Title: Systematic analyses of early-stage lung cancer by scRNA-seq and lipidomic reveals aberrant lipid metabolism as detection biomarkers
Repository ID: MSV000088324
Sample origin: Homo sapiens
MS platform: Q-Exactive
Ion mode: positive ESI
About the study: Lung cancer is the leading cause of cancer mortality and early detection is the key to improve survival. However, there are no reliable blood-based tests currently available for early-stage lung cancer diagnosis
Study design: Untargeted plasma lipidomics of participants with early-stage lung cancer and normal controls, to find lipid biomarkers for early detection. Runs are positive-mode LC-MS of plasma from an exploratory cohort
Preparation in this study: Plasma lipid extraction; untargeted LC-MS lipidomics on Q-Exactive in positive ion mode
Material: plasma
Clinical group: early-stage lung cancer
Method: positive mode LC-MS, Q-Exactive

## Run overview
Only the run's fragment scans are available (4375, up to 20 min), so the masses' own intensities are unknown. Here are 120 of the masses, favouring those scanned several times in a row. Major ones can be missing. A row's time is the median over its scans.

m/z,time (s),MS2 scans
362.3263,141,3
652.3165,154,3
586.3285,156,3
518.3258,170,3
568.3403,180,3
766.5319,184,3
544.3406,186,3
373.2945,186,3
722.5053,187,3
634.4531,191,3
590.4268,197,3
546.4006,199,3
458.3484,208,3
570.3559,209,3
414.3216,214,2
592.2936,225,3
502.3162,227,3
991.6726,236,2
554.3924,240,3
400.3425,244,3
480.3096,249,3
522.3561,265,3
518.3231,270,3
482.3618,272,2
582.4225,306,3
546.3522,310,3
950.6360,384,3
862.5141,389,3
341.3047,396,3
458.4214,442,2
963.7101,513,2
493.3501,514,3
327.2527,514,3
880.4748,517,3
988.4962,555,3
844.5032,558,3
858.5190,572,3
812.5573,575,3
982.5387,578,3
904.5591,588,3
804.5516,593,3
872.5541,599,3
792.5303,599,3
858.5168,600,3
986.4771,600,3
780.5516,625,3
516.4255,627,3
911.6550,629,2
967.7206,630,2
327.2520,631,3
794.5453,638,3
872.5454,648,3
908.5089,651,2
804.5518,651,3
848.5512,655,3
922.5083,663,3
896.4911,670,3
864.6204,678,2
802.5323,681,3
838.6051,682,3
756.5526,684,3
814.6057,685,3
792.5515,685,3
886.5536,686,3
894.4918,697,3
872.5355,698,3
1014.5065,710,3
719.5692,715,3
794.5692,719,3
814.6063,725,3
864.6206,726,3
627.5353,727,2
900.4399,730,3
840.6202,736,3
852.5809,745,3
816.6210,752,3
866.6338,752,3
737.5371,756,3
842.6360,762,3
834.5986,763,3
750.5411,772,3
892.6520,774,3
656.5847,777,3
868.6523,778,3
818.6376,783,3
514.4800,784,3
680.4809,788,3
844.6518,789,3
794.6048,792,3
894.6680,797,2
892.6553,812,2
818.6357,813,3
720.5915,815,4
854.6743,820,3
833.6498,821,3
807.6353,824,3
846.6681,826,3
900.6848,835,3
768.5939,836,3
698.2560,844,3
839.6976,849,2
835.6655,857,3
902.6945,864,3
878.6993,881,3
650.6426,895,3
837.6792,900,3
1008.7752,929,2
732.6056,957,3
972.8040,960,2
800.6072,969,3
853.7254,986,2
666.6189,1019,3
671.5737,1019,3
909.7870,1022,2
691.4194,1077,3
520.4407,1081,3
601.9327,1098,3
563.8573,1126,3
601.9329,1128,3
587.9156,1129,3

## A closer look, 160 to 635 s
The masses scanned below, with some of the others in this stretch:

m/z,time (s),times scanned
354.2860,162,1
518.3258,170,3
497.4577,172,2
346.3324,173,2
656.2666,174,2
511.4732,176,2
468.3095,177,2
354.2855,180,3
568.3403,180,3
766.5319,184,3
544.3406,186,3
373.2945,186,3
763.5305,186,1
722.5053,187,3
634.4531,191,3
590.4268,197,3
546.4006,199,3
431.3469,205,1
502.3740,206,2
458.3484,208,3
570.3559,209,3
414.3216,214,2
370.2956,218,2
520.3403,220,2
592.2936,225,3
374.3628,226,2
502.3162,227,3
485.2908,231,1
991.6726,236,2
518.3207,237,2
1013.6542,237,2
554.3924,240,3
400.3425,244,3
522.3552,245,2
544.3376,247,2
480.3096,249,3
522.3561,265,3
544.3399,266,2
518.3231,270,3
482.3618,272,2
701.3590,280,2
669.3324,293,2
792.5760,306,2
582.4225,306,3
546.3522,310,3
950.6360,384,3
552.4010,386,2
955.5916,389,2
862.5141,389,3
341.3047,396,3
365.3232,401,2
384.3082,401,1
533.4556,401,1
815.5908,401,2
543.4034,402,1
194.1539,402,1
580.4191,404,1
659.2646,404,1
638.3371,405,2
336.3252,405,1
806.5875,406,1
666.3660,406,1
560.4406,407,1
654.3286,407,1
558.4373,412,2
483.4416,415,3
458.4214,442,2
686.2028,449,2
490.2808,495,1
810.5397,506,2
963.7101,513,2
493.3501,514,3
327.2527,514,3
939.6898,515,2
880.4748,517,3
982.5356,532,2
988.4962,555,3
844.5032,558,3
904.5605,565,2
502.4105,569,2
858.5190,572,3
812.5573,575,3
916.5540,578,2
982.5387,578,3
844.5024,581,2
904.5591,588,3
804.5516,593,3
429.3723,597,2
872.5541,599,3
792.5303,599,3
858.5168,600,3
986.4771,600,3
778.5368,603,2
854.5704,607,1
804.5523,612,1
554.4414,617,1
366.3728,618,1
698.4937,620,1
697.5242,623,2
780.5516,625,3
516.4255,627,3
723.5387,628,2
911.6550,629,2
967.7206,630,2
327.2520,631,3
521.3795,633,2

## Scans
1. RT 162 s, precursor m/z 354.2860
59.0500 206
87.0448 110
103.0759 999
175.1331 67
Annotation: Ion C17H40NO6+, likely [M+NH4]+ of C17H36O6; structure open. Likely class: Organooxygen compounds.
Peaks:
m/z 175.1331 C9H19O3+
m/z 103.0759 C5H11O2+
m/z 87.0448 C4H7O2+
m/z 59.0500 C3H7O+
Chance of each structure for C17H36O6 [M+NH4]+:
CCCCOCCOCCOCOCCOCCOCCCC 0.42
other 0.58

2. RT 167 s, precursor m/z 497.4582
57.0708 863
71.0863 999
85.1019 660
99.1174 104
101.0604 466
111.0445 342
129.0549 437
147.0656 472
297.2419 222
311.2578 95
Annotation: Composition C31H61O4+; not identified further. Likely class: Fatty Acyls.
Peaks:
m/z 311.2578 C19H35O3+
m/z 297.2419 C18H33O3+
m/z 147.0656 C6H11O4+
m/z 129.0549 C6H9O3+
m/z 111.0445 C6H7O2+
m/z 101.0604 C5H9O2+
m/z 99.1174 C7H15+
m/z 85.1019 C6H13+
m/z 71.0863 C5H11+
m/z 57.0708 C4H9+

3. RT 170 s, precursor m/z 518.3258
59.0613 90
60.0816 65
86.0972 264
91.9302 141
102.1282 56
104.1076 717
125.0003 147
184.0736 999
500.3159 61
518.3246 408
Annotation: Fragments are those of a lysophosphatidylcholine. Mass fits LPC 18:3, C26H48NO7P, as [M+H]+.
Peaks:
m/z 518.3246 C26H49NO7P+ precursor
m/z 500.3159 C26H47NO6P+
m/z 184.0736 C5H15NO4P+
m/z 125.0003 C2H6O4P+
m/z 104.1076 C5H14NO+
m/z 102.1282 C6H16N+
m/z 86.0972 C5H12N+
m/z 60.0816 C3H10N+

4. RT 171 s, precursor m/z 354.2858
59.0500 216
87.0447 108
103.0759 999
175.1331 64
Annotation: Ion C17H40NO6+, likely [M+NH4]+ of C17H36O6; structure open. Likely class: Organooxygen compounds.
Peaks:
m/z 175.1331 C9H19O3+
m/z 103.0759 C5H11O2+
m/z 87.0447 C4H7O2+
m/z 59.0500 C3H7O+
Chance of each structure for C17H36O6 [M+NH4]+:
CCCCOCCOCCOCOCCOCCOCCCC 0.42
other 0.58

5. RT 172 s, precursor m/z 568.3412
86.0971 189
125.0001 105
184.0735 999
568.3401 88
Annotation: Lipid: LPC 22:6 (C30H50NO7P, [M+H]+).
Peaks:
m/z 568.3401 C30H51NO7P+ precursor
m/z 184.0735 C5H15NO4P+
m/z 125.0001 C2H6O4P+
m/z 86.0971 C5H12N+

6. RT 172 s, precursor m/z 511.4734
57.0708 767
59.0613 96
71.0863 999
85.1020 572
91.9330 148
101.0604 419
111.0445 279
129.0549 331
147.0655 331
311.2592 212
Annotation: Composition C32H63O4+; not identified further. Likely class: Fatty Acyls.
Peaks:
m/z 311.2592 C19H35O3+
m/z 147.0655 C6H11O4+
m/z 129.0549 C6H9O3+
m/z 111.0445 C6H7O2+
m/z 101.0604 C5H9O2+
m/z 85.1020 C6H13+
m/z 71.0863 C5H11+
m/z 57.0708 C4H9+

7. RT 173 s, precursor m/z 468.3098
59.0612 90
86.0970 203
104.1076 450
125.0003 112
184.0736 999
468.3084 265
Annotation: Fragments are those of a lysophosphatidylcholine. Mass fits LPC 14:0, C22H46NO7P, as [M+H]+.
Peaks:
m/z 468.3084 C22H47NO7P+ precursor
m/z 184.0736 C5H15NO4P+
m/z 125.0003 C2H6O4P+
m/z 104.1076 C5H14NO+
m/z 86.0970 C5H12N+

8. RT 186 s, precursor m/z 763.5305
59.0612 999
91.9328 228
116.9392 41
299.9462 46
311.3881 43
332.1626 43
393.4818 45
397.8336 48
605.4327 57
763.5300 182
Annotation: Composition C39H75N2O12+; not identified further. This ion alone may not settle the call.
Peaks:
m/z 763.5300 C39H75N2O12+ precursor
m/z 605.4327 C32H61O10+
m/z 59.0612 C2H7N2+

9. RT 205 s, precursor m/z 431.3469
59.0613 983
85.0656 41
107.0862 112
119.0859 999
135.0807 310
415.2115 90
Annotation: Composition C23H47N2O5+; not identified further. This ion alone may not settle the call.
Peaks:
m/z 135.0807 C9H11O+
m/z 119.0859 C9H11+
m/z 107.0862 C8H11+
m/z 85.0656 C5H9O+
m/z 59.0613 C2H7N2+

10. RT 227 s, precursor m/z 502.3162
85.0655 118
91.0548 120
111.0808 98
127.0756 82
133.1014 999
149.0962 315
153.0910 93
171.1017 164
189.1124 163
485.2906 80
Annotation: C29H40O6, [M+NH4]+: CCCc1ccc(C2OC(C(O)CO)C3OC(c4ccc(CCC)cc4)OC(CCC)C3O2)cc1 or an isomer (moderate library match). (Benzenoids / Benzene and substituted derivatives).
Peaks:
m/z 485.2906 C29H41O6+
m/z 189.1124 C9H17O4+
m/z 171.1017 C9H15O3+
m/z 153.0910 C9H13O2+
m/z 149.0962 C10H13O+
m/z 133.1014 C10H13+
m/z 91.0548 C7H7+
m/z 85.0655 C5H9O+

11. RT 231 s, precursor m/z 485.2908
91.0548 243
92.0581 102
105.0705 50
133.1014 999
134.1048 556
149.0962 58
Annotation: Comes out with scan 10, and together they fit one molecule, C29H40O6, as [M+NH4]+ there and [M+H]+ here. That would make the ion C29H41O6+.
Peaks:
m/z 149.0962 C10H13O+
m/z 133.1014 C10H13+
m/z 105.0705 C8H9+
m/z 91.0548 C7H7+

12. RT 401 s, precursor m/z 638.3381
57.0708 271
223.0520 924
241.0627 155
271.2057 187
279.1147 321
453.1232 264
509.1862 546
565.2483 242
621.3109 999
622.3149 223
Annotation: [M+NH4]+ of C33H50O7P2; best candidate, uncertain: CC(C)(C)c1ccc(OP2OCC3(CO2)COP(=O)(Oc2ccc(C(C)(C)C)cc2C(C)(C)C)OC3)c(C(C)(C)C)c1.
Peaks:
m/z 621.3109 C33H51O7P2+
m/z 565.2483 C29H43O7P2+
m/z 509.1862 C25H35O7P2+
m/z 453.1232 C21H27O7P2+
m/z 271.2057 C19H27O+
m/z 241.0627 C11H14O4P+
m/z 57.0708 C4H9+
Chance of each structure for C33H50O7P2 [M+NH4]+:
CC(C)(C)c1ccc(OP2OCC3(CO2)COP(=O)(Oc2ccc(C(C)(C)C)cc2C(C)(C)C)OC3)c(C(C)(C)C)c1 0.55
other 0.45

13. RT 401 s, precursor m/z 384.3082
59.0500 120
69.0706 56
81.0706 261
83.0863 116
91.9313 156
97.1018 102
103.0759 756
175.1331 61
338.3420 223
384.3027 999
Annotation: Low-mass fragments fit 97.1018 C7H13+, 83.0863 C6H11+, 81.0706 C6H9+, 69.0706 C5H9+, 59.0500 C3H7O+. Ranked ion formulas (unconfirmed): C22H42NO4+ 0.09. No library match.

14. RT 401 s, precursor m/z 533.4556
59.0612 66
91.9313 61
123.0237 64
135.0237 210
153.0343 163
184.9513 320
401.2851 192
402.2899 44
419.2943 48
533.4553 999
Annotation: Composition C32H62NaO4+; not identified further. This ion alone may not settle the call.

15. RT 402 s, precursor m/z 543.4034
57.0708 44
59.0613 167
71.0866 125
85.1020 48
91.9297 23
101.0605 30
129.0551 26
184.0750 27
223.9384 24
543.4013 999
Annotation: Ion formula probably C32H56NaO5+. This ion alone may not settle the call.
Peaks:
m/z 543.4013 C32H56NaO5+ precursor
m/z 129.0551 C6H9O3+
m/z 101.0605 C5H9O2+
m/z 85.1020 C6H13+
m/z 71.0866 C5H11+
m/z 57.0708 C4H9+

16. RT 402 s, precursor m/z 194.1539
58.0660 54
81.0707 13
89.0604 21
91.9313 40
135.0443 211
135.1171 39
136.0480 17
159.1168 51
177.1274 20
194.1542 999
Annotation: Ion C12H20NO+, likely [M+H]+ of C12H19NO; structure open.

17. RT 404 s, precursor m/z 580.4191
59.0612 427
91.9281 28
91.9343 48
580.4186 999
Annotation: Composition C31H59NNaO7+; not identified further. This ion alone may not settle the call.

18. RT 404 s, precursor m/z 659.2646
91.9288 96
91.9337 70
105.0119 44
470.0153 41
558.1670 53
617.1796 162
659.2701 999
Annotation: Appears at about the same time as scan 12, and together they fit one molecule, C33H50O7P2, as [M+NH4]+ there and [M+K]+ here. The ion is then C33H50KO7P2+.

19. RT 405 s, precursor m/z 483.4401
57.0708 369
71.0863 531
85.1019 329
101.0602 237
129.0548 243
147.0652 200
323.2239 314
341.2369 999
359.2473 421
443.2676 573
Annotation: Ion C30H59O4+, likely [M+H]+ of C30H58O4; structure open. Some main peaks are unassigned, so the spectrum may be mixed.

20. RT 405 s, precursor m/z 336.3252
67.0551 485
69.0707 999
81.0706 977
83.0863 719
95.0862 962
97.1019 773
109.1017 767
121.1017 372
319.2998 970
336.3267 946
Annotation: A weak lead: FA 22:2 amide, C22H41NO, [M+H]+.
Peaks:
m/z 336.3267 C22H42NO+ precursor
m/z 319.2998 C22H39O+
m/z 121.1017 C9H13+
m/z 109.1017 C8H13+
m/z 97.1019 C7H13+
m/z 95.0862 C7H11+
m/z 83.0863 C6H11+
m/z 81.0706 C6H9+
m/z 69.0707 C5H9+
m/z 67.0551 C5H7+

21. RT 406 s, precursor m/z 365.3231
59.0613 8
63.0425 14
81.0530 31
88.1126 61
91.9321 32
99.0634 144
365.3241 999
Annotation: Low-mass fragments fit 88.1126 C5H14N+, 59.0613 C2H7N2+. No confident formula. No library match.

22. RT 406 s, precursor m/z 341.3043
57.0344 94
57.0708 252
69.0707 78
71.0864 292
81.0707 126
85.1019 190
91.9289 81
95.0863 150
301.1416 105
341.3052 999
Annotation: Likely the lipid MG 18:0 (C21H42O4, [M+H-H2O]+).
Peaks:
m/z 341.3052 C21H41O3+ precursor
m/z 95.0863 C7H11+
m/z 85.1019 C6H13+
m/z 81.0707 C6H9+
m/z 71.0864 C5H11+
m/z 69.0707 C5H9+
m/z 57.0708 C4H9+
m/z 57.0344 C3H5O+

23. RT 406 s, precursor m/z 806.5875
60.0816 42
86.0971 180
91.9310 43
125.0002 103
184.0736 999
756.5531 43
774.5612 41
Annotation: A weak lead: PC 35:1;O2, C43H84NO10P, [M+H]+.
Peaks:
m/z 774.5612 C42H81NO9P+
m/z 756.5531 C42H79NO8P+
m/z 184.0736 C5H15NO4P+
m/z 125.0002 C2H6O4P+
m/z 86.0971 C5H12N+
m/z 60.0816 C3H10N+

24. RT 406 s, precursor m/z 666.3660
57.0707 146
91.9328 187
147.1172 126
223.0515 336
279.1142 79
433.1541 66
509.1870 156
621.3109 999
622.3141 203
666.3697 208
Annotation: Mass differences fit C2H7N to 621.3109. Low-mass fragments fit 57.0707 C4H9+. No confident formula. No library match.

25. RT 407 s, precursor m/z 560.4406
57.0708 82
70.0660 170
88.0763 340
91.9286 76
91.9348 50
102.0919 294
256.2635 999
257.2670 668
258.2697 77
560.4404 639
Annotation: Low-mass fragments fit 88.0763 C4H10NO+, 70.0660 C4H8N+, 57.0708 C4H9+. Possible markers: 70.0660 (proline immonium). No confident formula. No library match.

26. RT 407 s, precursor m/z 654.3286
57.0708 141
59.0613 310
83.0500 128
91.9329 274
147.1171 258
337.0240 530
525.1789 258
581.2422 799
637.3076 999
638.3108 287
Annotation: [M+NH4]+ of C33H50O8P2; a weak lead is CC(C)(C)c1ccc(OP2(=O)OCC3(CO2)COP(=O)(Oc2ccc(C(C)(C)C)cc2C(C)(C)C)OC3)c(C(C)(C)C)c1 or something close to it.
Peaks:
m/z 637.3076 C33H51O8P2+
m/z 581.2422 C29H43O8P2+
m/z 525.1789 C25H35O8P2+
m/z 147.1171 C11H15+
m/z 83.0500 C5H7O+
m/z 57.0708 C4H9+
Chance of each structure for C33H50O8P2 [M+NH4]+:
CC(C)(C)c1ccc(OP2(=O)OCC3(CO2)COP(=O)(Oc2ccc(C(C)(C)C)cc2C(C)(C)C)OC3)c(C(C)(C)C)c1 0.40
other 0.60

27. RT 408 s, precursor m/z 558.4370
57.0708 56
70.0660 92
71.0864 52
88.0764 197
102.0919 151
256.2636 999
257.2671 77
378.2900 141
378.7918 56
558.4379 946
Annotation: Composition C31H60NO7+; not identified further. Likely class: Glycerolipids. A better scan would help confirm this.
Peaks:
m/z 558.4379 C31H60NO7+ precursor
m/z 378.2900 C19H40NO6+
m/z 256.2636 C16H34NO+
m/z 71.0864 C5H11+
m/z 57.0708 C4H9+

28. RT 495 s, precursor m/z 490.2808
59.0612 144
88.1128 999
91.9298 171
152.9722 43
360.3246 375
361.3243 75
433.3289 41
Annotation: Low-mass fragments fit 88.1128 C5H14N+, 59.0612 C2H7N2+. No confident formula. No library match.

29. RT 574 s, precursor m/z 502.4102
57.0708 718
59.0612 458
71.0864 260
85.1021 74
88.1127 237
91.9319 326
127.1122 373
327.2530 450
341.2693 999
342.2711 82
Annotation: Composition C28H56NO6+; not identified further. Likely class: Glycerolipids.
Peaks:
m/z 341.2693 C20H37O4+
m/z 327.2530 C19H35O4+
m/z 127.1122 C8H15O+
m/z 85.1021 C6H13+
m/z 71.0864 C5H11+
m/z 57.0708 C4H9+

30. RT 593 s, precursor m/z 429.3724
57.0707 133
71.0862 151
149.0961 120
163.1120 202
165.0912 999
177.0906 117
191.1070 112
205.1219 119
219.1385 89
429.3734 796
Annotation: Composition C29H49O2+; not identified further. Likely class: Prenol lipids.
Peaks:
m/z 429.3734 C29H49O2+ precursor
m/z 219.1385 C14H19O2+
m/z 205.1219 C13H17O2+
m/z 191.1070 C12H15O2+
m/z 177.0906 C11H13O2+
m/z 165.0912 C10H13O2+
m/z 163.1120 C11H15O+
m/z 149.0961 C10H13O+
m/z 71.0862 C5H11+
m/z 57.0707 C4H9+
Chance of each structure:
Cc1c(C)c2c(c(C)c1O)C=CC(C)(CCCC(C)CCCC(C)CCCC(C)C)O2 as [M+H]+ 0.12
Tocopherylquinone, CC1=C(C)C(=O)C(CCC(C)(O)CCCC(C)CCCC(C)CCCC(C)C)=C(C)C1=O as [M+H-H2O]+ 0.09
Cc1c(C)c2c(c(C)c1O)CCC(C)(CCCC(C)CCCC(C)CCCC(C)(C)O)O2 as [M+H-H2O]+ 0.04
13-hydroxy-alpha-tocopherol, Cc1c(C)c2c(c(C)c1O)CCC(C)(CCCC(C)CCCC(C)CCCC(C)CO)O2 as [M+H-H2O]+ 0.03
other 0.72

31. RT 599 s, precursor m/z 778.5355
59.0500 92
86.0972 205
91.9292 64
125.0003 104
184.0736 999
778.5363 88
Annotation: [M+H]+ of PC 36:6, C44H76NO8P (rule-based lipid annotation).
Peaks:
m/z 778.5363 C44H77NO8P+ precursor
m/z 184.0736 C5H15NO4P+
m/z 125.0003 C2H6O4P+
m/z 86.0972 C5H12N+
m/z 59.0500 C3H7O+

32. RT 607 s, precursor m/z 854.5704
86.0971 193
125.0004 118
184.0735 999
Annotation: PC 42:10, C50H80NO8P, [M+H]+; phosphatidylcholine by its class-specific fragments. Only the total of carbons and double bonds is known.
Peaks:
m/z 184.0735 C5H15NO4P+
m/z 125.0004 C2H6O4P+
m/z 86.0971 C5H12N+

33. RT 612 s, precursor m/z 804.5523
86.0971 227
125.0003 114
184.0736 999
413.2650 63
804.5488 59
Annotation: Lipid: PC 38:7 (C46H78NO8P, [M+H]+). Sum composition; the individual chains are not resolved.
Peaks:
m/z 804.5488 C46H79NO8P+ precursor
m/z 184.0736 C5H15NO4P+
m/z 125.0003 C2H6O4P+
m/z 86.0971 C5H12N+

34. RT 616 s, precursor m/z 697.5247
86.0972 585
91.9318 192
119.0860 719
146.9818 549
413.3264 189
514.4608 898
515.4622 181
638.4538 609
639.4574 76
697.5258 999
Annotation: Ion C37H75N2NaO6P+, likely [M+Na]+ of C37H75N2O6P; structure open. Likely class: Sphingolipids.
Peaks:
m/z 697.5258 C37H75N2NaO6P+ precursor
m/z 638.4538 C34H66NNaO6P+
m/z 119.0860 C9H11+
m/z 86.0972 C5H12N+

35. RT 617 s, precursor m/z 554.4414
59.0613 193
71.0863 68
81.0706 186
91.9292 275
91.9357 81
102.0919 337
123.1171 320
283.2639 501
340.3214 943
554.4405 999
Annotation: Composition C32H60NO6+; not identified further. Likely class: Fatty Acyls.
Peaks:
m/z 554.4405 C32H60NO6+ precursor
m/z 340.3214 C21H42NO2+
m/z 283.2639 C18H35O2+
m/z 123.1171 C9H15+
m/z 102.0919 C5H12NO+
m/z 81.0706 C6H9+
m/z 71.0863 C5H11+

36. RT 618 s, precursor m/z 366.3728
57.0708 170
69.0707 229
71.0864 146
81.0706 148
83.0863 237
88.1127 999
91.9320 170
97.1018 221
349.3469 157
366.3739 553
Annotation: Composition C24H48NO+; not identified further.
Peaks:
m/z 366.3739 C24H48NO+ precursor
m/z 349.3469 C24H45O+
m/z 97.1018 C7H13+
m/z 88.1127 C5H14N+
m/z 83.0863 C6H11+
m/z 81.0706 C6H9+
m/z 71.0864 C5H11+
m/z 69.0707 C5H9+
m/z 57.0708 C4H9+

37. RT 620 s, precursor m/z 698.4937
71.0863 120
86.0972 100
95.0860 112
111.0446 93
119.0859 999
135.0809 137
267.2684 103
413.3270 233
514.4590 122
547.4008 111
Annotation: Ion C42H68NO7+, likely [M+NH4]+ of C42H64O7; structure open.
Peaks:
m/z 547.4008 C33H55O6+
m/z 413.3270 C24H45O5+
m/z 267.2684 C18H35O+
m/z 135.0809 C9H11O+
m/z 119.0859 C9H11+
m/z 111.0446 C6H7O2+
m/z 95.0860 C7H11+
m/z 71.0863 C5H11+
Chance of each structure for C42H64O7 [M+NH4]+:
CCCCCCCCCCCCCCCCCC(=O)OCC(O)C1OC(c2ccc(C)c(C)c2)OC2COC(c3ccc(C)c(C)c3)OC21 0.47
other 0.53

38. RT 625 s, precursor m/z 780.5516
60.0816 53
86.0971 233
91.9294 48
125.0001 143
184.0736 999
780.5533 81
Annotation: [M+H]+ of PC 36:5, C44H78NO8P (rule-based lipid annotation).
Peaks:
m/z 780.5533 C44H79NO8P+ precursor
m/z 184.0736 C5H15NO4P+
m/z 125.0001 C2H6O4P+
m/z 86.0971 C5H12N+
m/z 60.0816 C3H10N+

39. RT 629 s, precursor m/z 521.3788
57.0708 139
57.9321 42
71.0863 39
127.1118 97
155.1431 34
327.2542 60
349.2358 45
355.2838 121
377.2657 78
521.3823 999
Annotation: Ion C29H54NaO6+, likely [M+Na]+ of C29H54O6; structure open. Likely class: Glycerolipids.
Peaks:
m/z 521.3823 C29H54NaO6+ precursor
m/z 377.2657 C21H38NaO4+
m/z 349.2358 C19H34NaO4+
m/z 155.1431 C10H19O+
m/z 127.1118 C8H15O+
m/z 71.0863 C5H11+
m/z 57.0708 C4H9+

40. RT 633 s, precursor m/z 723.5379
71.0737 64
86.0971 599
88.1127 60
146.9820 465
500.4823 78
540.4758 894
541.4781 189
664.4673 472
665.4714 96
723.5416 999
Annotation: Ion C39H77N2NaO6P+, likely [M+Na]+ of C39H77N2O6P; structure open. Likely class: Sphingolipids.
Peaks:
m/z 723.5416 C39H77N2NaO6P+ precursor
m/z 664.4673 C36H68NNaO6P+
m/z 88.1127 C5H14N+
m/z 86.0971 C5H12N+

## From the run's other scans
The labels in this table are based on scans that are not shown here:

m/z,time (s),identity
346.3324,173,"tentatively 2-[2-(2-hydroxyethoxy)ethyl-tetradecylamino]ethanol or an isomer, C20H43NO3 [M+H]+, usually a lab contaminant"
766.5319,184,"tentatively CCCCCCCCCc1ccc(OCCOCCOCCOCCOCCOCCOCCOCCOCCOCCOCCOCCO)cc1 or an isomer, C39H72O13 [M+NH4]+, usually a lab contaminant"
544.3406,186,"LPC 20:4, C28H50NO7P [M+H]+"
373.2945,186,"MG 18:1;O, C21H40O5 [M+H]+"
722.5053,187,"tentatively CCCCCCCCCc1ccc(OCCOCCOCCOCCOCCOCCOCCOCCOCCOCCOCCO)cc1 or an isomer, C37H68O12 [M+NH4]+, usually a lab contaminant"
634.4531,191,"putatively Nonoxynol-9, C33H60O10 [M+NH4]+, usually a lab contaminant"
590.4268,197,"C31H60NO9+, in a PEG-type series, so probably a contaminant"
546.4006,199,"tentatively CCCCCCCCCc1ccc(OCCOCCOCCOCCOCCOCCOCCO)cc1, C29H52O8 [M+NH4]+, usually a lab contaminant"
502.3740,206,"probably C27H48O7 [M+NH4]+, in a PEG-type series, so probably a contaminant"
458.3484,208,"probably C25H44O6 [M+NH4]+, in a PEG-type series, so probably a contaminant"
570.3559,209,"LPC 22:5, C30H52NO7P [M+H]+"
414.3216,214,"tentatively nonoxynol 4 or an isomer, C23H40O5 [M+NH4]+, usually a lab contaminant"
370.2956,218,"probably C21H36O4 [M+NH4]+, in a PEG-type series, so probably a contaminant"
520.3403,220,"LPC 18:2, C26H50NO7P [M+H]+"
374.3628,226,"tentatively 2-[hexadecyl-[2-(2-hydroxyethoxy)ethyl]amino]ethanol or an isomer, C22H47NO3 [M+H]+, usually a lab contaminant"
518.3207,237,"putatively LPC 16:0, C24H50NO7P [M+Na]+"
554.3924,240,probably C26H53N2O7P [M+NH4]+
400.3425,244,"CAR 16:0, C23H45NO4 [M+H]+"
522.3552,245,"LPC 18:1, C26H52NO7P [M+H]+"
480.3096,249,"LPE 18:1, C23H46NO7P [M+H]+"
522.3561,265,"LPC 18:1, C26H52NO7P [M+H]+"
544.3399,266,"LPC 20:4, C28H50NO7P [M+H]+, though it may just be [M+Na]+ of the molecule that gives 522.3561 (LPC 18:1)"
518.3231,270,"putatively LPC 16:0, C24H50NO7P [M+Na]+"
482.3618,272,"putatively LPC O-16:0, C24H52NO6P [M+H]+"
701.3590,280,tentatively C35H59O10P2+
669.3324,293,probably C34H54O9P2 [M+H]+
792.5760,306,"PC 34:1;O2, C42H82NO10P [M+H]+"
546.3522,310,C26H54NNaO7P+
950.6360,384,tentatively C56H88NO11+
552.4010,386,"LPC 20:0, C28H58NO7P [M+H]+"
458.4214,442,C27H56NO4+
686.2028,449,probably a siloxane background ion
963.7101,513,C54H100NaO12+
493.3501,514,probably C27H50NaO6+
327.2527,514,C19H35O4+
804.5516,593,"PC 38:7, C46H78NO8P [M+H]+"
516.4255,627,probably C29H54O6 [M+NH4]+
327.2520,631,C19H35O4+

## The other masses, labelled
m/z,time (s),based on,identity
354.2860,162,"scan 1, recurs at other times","probably C17H36O6 [M+NH4]+ (perhaps background, or a peak's tail)"
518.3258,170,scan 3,"LPC 18:3, C26H48NO7P [M+H]+"
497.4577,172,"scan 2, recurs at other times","C31H61O4+ (perhaps background, or a peak's tail)"
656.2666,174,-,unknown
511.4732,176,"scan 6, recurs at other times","C32H63O4+ (perhaps background, or a peak's tail)"
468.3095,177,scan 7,"LPC 14:0, C22H46NO7P [M+H]+"
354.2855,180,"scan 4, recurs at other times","probably C17H36O6 [M+NH4]+ (perhaps background, or a peak's tail)"
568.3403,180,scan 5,"LPC 22:6, C30H50NO7P [M+H]+"
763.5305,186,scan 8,probably C39H75N2O12+
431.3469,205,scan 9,probably C23H47N2O5+
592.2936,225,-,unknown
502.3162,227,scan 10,"tentatively CCCc1ccc(C2OC(C(O)CO)C3OC(c4ccc(CCC)cc4)OC(CCC)C3O2)cc1 or an isomer, C29H40O6 [M+NH4]+"
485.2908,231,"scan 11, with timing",probably [M+H]+ of the molecule that gives 502.3162 (C29H40O6)
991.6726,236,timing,probably [2M+H]+ of the molecule that gives 518.3207 (putatively LPC 16:0)
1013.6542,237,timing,probably [2M+Na]+ of the molecule that gives 518.3207 (putatively LPC 16:0)
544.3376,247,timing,probably [M+Na]+ of the molecule that gives 522.3552 (LPC 18:1)
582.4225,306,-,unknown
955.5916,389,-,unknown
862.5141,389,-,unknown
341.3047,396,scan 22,"likely MG 18:0, C21H42O4 [M+H-H2O]+"
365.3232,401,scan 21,unknown
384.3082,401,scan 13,unknown
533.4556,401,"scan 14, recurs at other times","probably C32H62NaO4+ (perhaps background, or a peak's tail)"
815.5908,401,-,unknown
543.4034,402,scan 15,tentatively C32H56NaO5+
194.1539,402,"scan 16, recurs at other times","probably C12H19NO [M+H]+ (perhaps background, or a peak's tail)"
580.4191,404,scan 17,probably C31H59NNaO7+
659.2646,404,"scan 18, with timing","probably [M+K]+ of the molecule that gives 638.3371 (C33H50O7P2), usually a lab contaminant"
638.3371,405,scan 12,"tentatively CC(C)(C)c1ccc(OP2OCC3(CO2)COP(=O)(Oc2ccc(C(C)(C)C)cc2C(C)(C)C)OC3)c(C(C)(C)C)c1, C33H50O7P2 [M+NH4]+, usually a lab contaminant"
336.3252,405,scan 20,"tentatively FA 22:2 amide, C22H41NO [M+H]+, usually a lab contaminant"
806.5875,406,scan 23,"tentatively PC 35:1;O2, C43H84NO10P [M+H]+"
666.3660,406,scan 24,unknown
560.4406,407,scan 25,unknown
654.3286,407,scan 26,"tentatively CC(C)(C)c1ccc(OP2(=O)OCC3(CO2)COP(=O)(Oc2ccc(C(C)(C)C)cc2C(C)(C)C)OC3)c(C(C)(C)C)c1 or an isomer, C33H50O8P2 [M+NH4]+, usually a lab contaminant"
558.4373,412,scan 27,probably C31H60NO7+
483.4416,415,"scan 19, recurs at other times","probably C30H58O4 [M+H]+ (the spectrum may be mixed) (perhaps background, or a peak's tail)"
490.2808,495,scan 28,unknown
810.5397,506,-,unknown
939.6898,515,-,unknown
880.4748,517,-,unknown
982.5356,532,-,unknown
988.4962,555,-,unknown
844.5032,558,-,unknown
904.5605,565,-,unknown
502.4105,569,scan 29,C28H56NO6+
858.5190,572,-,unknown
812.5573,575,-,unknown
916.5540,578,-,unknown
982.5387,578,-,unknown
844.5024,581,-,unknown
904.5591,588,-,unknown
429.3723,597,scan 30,C29H49O2+
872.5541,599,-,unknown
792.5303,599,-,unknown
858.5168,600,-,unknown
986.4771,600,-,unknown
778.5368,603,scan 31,"PC 36:6, C44H76NO8P [M+H]+"
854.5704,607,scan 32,"PC 42:10, C50H80NO8P [M+H]+"
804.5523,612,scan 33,"PC 38:7, C46H78NO8P [M+H]+"
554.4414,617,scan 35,C32H60NO6+
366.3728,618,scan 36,C24H48NO+
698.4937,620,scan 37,probably C42H64O7 [M+NH4]+
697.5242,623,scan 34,probably C37H75N2O6P [M+Na]+
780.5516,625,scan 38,"PC 36:5, C44H78NO8P [M+H]+"
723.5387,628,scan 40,probably C39H77N2O6P [M+Na]+
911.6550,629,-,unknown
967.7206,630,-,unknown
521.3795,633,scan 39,probably C29H54O6 [M+Na]+

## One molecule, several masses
- At 227 s, 2 masses probably come from one molecule, tentatively CCCc1ccc(C2OC(C(O)CO)C3OC(c4ccc(CCC)cc4)OC(CCC)C3O2)cc1 or an isomer (C29H40O6): 502.3162 [M+NH4]+ and 485.2908 [M+H]+.
- At 237 s, 3 masses probably come from one molecule, putatively LPC 16:0 (C24H50NO7P): 518.3207 [M+Na]+, 991.6726 [2M+H]+ and 1013.6542 [2M+Na]+.
- At 245 s, 2 masses probably come from one molecule, LPC 18:1 (C26H52NO7P): 522.3552 [M+H]+ and 544.3376 [M+Na]+.
- At 405 s, 2 masses probably come from one molecule, tentatively CC(C)(C)c1ccc(OP2OCC3(CO2)COP(=O)(Oc2ccc(C(C)(C)C)cc2C(C)(C)C)OC3)c(C(C)(C)C)c1 (C33H50O7P2), usually a lab contaminant: 638.3371 [M+NH4]+ and 659.2646 [M+K]+.